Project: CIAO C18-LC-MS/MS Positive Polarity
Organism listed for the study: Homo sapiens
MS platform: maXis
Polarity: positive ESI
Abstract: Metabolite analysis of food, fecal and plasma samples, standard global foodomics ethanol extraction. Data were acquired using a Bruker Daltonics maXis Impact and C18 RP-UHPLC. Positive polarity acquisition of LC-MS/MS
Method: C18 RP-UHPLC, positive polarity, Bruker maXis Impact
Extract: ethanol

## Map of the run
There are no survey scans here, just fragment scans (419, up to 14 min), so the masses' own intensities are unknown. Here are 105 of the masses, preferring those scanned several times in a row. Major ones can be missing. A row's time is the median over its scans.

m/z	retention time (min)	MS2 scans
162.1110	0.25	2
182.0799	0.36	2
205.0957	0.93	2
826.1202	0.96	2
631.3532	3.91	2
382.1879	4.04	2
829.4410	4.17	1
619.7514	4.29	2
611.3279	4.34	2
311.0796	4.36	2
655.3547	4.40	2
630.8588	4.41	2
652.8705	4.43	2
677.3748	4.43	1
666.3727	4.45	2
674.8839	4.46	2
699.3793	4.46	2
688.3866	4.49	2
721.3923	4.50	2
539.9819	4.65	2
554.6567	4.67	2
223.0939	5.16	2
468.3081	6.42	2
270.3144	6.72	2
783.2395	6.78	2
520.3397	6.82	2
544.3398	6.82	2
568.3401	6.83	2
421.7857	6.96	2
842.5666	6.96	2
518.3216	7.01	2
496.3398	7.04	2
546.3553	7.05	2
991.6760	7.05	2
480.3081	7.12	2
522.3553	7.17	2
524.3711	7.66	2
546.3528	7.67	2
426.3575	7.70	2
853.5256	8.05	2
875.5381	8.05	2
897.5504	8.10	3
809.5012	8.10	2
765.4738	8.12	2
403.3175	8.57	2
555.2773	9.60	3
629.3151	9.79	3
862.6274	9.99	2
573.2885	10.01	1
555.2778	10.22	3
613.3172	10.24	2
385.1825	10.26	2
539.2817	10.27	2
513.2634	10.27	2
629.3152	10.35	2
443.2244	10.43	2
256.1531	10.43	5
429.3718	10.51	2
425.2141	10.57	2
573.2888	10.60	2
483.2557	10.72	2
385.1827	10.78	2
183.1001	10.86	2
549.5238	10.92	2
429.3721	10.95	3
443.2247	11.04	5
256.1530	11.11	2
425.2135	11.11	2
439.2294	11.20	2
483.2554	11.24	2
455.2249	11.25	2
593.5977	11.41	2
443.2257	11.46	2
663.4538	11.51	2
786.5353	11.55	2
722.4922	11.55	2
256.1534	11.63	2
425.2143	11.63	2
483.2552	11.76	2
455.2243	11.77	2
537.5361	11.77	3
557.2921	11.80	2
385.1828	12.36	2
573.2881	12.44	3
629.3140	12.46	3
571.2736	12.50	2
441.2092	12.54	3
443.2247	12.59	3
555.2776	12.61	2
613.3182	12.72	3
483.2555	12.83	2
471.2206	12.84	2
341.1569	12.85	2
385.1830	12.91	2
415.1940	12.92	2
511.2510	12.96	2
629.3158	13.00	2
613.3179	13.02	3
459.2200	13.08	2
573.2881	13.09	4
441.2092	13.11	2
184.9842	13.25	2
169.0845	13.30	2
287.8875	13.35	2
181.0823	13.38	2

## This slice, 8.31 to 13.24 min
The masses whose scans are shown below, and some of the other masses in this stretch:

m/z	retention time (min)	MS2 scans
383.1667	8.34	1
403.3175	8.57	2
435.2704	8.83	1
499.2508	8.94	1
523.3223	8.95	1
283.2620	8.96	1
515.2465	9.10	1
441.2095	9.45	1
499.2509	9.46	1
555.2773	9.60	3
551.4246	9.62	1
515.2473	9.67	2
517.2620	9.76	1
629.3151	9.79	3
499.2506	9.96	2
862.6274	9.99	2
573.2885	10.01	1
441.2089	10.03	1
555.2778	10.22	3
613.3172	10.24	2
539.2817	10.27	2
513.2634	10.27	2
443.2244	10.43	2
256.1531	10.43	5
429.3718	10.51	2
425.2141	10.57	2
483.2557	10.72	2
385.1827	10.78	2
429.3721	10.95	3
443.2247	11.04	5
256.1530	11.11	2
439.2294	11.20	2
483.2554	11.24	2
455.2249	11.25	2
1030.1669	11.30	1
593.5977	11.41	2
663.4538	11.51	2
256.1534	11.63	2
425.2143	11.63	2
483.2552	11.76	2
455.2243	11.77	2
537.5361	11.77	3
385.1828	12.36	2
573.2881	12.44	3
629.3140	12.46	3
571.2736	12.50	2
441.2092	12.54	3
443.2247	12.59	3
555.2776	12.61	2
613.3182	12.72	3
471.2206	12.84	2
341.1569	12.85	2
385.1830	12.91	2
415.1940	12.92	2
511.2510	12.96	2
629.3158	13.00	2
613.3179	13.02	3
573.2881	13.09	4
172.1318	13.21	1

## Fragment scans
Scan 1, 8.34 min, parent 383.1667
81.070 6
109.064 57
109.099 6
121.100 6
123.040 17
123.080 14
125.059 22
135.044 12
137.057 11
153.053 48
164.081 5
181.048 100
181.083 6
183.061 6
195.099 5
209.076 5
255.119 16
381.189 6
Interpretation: Low-mass fragments fit 153.053 C8H9O3+, 121.100 C9H13+. Formula: undetermined. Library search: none.

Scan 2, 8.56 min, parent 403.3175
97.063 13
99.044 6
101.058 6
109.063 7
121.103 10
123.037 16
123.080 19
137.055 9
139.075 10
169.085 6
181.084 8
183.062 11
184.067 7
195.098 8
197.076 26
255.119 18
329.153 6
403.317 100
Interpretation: Low-mass fragments fit 139.075 C8H11O2+. Formula: undetermined. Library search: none.

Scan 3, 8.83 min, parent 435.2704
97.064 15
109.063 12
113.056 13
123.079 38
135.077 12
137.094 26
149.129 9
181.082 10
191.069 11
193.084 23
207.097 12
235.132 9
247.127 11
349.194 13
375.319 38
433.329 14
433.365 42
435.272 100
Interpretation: Low-mass fragments fit 97.064 C6H9O+. Formula: undetermined. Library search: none.

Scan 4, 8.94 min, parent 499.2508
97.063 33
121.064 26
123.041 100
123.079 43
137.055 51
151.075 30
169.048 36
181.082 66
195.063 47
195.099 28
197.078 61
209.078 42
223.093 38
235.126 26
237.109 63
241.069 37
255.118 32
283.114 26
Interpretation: Formula candidates: C23H40NaO10+, score 0.11. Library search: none.

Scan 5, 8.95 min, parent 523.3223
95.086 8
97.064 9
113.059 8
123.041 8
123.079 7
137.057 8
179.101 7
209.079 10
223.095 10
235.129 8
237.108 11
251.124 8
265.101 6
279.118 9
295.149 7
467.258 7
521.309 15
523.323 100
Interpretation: Neutral losses: C4H8 to 467.258. Low-mass fragments fit 113.059 C6H9O2+, 97.064 C6H9O+. Formula: undetermined. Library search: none.

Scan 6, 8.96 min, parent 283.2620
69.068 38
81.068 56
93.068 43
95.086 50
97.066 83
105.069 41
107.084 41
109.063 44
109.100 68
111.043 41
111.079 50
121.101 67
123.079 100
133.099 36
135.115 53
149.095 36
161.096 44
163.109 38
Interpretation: Ion C18H35O2+, likely [M+H]+ of C18H34O2; structure open. (p = 0.83).
Peaks:
  m/z 69.068 C5H9+
  m/z 81.068 C6H9+
  m/z 95.086 C7H11+
  m/z 105.069 C8H9+
  m/z 107.084 C8H11+
  m/z 109.063 C7H9O+
  m/z 109.100 C8H13+
  m/z 111.079 C7H11O+
  m/z 121.101 C9H13+
  m/z 133.099 C10H13+
  m/z 135.115 C10H15+

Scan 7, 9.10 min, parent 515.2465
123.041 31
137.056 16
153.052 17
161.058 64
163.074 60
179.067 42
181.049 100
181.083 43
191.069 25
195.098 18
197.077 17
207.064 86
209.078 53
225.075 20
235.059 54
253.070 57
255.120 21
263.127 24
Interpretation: Ion formula probably C21H35N6O9+. The call may need more than this one scan. (p = 0.61).
Peaks:
  m/z 153.052 C6H7N3O2+•
  m/z 161.058 C10H9O2+
  m/z 163.074 C10H11O2+
  m/z 179.067 C8H9N3O2+•
  m/z 191.069 C11H11O3+
  m/z 225.075 C12H9N4O+
  m/z 235.059 C13H7N4O+
  m/z 263.127 C16H15N4+

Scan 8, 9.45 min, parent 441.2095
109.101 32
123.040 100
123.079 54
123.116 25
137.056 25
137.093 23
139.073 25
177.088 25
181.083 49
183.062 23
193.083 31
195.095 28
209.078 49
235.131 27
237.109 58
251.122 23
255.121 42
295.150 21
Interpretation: Neutral losses: C6H10O4 to 295.150. Low-mass fragments fit 123.116 C9H15+. Formula: undetermined. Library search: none.

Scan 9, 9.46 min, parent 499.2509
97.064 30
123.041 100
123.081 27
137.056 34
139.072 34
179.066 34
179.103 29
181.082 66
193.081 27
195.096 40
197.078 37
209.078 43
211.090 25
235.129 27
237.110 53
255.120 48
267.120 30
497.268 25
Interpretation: Ion C23H40NaO10+, likely [M+Na]+ of C23H40O10; structure open. A better scan would help confirm this. (p = 0.71).
Peaks:
  m/z 97.064 C6H9O+
  m/z 139.072 C6H12NaO2+
  m/z 179.066 C8H12NaO3+
  m/z 179.103 C9H16NaO2+
  m/z 193.081 C9H14NaO3+
  m/z 235.129 C12H20NaO3+
  m/z 267.120 C14H19O5+

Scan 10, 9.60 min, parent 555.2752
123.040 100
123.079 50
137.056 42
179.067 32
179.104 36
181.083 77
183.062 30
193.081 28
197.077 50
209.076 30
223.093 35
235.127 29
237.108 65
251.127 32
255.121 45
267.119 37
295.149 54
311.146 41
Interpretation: Formula: undetermined. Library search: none.

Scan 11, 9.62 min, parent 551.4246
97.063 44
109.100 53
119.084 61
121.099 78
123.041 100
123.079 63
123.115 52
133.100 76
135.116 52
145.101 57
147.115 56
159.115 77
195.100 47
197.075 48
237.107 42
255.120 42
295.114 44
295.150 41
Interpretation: Ion formula probably C40H55O+.

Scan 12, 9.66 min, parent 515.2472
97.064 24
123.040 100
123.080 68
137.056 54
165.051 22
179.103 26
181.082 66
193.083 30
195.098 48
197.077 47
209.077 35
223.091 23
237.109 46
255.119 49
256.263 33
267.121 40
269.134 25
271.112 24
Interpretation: Ion formula probably C23H40NaO11+. A better scan would help confirm this. (p = 0.56).
Peaks:
  m/z 97.064 C6H9O+
  m/z 165.051 C7H10NaO3+
  m/z 179.103 C9H16NaO2+
  m/z 193.083 C9H14NaO3+
  m/z 267.121 C14H19O5+
  m/z 269.134 C12H22NaO5+
  m/z 271.112 C11H20NaO6+

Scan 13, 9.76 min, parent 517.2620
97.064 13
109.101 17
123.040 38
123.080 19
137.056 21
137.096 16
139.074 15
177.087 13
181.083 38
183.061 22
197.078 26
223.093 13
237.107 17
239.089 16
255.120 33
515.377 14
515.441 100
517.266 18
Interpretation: Low-mass fragments fit 109.101 C8H13+. Formula: undetermined. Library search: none.

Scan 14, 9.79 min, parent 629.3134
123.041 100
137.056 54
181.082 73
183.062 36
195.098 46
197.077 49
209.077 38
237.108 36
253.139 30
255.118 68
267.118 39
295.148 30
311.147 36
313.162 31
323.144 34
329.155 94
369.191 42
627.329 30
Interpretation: Formula candidates: C29H50NaO13+, score 0.10. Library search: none.

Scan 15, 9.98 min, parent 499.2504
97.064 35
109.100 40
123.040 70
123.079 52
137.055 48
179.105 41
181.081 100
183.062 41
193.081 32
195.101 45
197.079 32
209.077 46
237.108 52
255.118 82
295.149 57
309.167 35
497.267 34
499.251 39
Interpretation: Low-mass fragments fit 109.100 C8H13+. Formula candidates: C23H40NaO10+, score 0.22. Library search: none.

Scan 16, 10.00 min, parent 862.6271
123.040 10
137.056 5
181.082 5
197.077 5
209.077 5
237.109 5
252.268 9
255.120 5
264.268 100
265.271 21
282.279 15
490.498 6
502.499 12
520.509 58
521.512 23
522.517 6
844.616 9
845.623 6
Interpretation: Composition C46H88NO13+; not identified further. A better scan would help confirm this.

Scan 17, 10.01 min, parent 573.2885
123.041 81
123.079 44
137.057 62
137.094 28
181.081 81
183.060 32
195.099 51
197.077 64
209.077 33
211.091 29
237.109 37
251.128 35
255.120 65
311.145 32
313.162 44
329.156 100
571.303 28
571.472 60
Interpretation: Formula: undetermined. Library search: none.

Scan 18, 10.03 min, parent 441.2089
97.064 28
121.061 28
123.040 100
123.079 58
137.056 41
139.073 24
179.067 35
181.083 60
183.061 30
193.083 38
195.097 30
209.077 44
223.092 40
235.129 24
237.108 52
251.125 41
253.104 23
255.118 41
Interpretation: Ion C20H34NaO9+, likely [M+Na]+ of C20H34O9; structure open. A better scan would help confirm this. (p = 0.77).
Peaks:
  m/z 97.064 C6H9O+
  m/z 121.061 C6H10NaO+
  m/z 139.073 C8H11O2+
  m/z 179.067 C8H12NaO3+
  m/z 183.061 C7H12NaO4+
  m/z 235.129 C12H20NaO3+
  m/z 251.125 C14H19O4+
  m/z 253.104 C13H17O5+

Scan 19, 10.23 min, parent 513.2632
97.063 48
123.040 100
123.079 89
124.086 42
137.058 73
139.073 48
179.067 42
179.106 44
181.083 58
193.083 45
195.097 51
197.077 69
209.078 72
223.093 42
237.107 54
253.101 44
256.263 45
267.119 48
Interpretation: Formula: undetermined. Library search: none.

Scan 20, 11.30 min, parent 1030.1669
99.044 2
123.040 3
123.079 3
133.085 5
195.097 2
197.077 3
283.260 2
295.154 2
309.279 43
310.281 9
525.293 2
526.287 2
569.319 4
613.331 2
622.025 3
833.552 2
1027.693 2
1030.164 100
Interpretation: Low-mass fragments fit 133.085 C6H13O3+, 99.044 C5H7O2+. Formula: undetermined. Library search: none.

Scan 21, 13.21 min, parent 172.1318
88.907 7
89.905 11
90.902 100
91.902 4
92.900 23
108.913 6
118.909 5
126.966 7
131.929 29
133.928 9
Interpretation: Ion formula probably C9H18NO2+. Some main peaks are unassigned, so the spectrum may be mixed.

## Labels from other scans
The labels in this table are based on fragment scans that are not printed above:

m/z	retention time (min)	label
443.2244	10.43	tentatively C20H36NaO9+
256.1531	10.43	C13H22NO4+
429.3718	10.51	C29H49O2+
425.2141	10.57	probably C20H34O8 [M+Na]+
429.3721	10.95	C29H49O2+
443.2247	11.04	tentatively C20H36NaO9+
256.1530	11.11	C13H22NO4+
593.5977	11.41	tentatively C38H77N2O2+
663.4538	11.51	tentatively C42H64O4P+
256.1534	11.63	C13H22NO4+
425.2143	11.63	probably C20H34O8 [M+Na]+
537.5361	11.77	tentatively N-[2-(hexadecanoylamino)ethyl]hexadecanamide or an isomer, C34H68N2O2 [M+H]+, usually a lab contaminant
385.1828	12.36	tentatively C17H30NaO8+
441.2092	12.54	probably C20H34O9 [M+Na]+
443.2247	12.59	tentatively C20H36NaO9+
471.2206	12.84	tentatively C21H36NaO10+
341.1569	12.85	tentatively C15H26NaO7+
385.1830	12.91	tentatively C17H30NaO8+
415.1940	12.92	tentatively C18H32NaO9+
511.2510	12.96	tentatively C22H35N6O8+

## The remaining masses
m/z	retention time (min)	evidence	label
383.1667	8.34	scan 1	unknown
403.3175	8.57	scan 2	unknown
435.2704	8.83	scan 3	unknown
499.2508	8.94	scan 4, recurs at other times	unknown (perhaps background, or a peak's tail)
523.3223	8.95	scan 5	unknown
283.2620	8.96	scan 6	probably C18H34O2 [M+H]+
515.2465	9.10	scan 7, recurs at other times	tentatively C21H35N6O9+ (perhaps background, or a peak's tail)
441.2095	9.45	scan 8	unknown
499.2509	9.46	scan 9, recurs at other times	probably C23H40O10 [M+Na]+ (perhaps background, or a peak's tail)
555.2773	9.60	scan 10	unknown
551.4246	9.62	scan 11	tentatively C40H55O+
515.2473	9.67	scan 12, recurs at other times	tentatively C23H40NaO11+ (perhaps background, or a peak's tail)
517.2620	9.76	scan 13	unknown
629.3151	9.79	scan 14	unknown
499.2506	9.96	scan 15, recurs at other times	unknown (perhaps background, or a peak's tail)
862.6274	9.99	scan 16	probably C46H88NO13+
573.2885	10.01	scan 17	unknown
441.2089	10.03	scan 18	probably C20H34O9 [M+Na]+
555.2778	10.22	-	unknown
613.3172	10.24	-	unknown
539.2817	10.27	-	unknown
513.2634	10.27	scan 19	unknown
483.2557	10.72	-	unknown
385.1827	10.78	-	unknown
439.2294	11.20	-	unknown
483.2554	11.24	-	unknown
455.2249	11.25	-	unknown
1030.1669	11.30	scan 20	unknown
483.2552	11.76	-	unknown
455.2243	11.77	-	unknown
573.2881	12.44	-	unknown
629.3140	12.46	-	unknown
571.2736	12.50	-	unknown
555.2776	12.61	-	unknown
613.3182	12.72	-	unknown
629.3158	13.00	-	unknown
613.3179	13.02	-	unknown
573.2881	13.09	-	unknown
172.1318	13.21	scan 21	tentatively C9H18NO2+ (the spectrum may be mixed)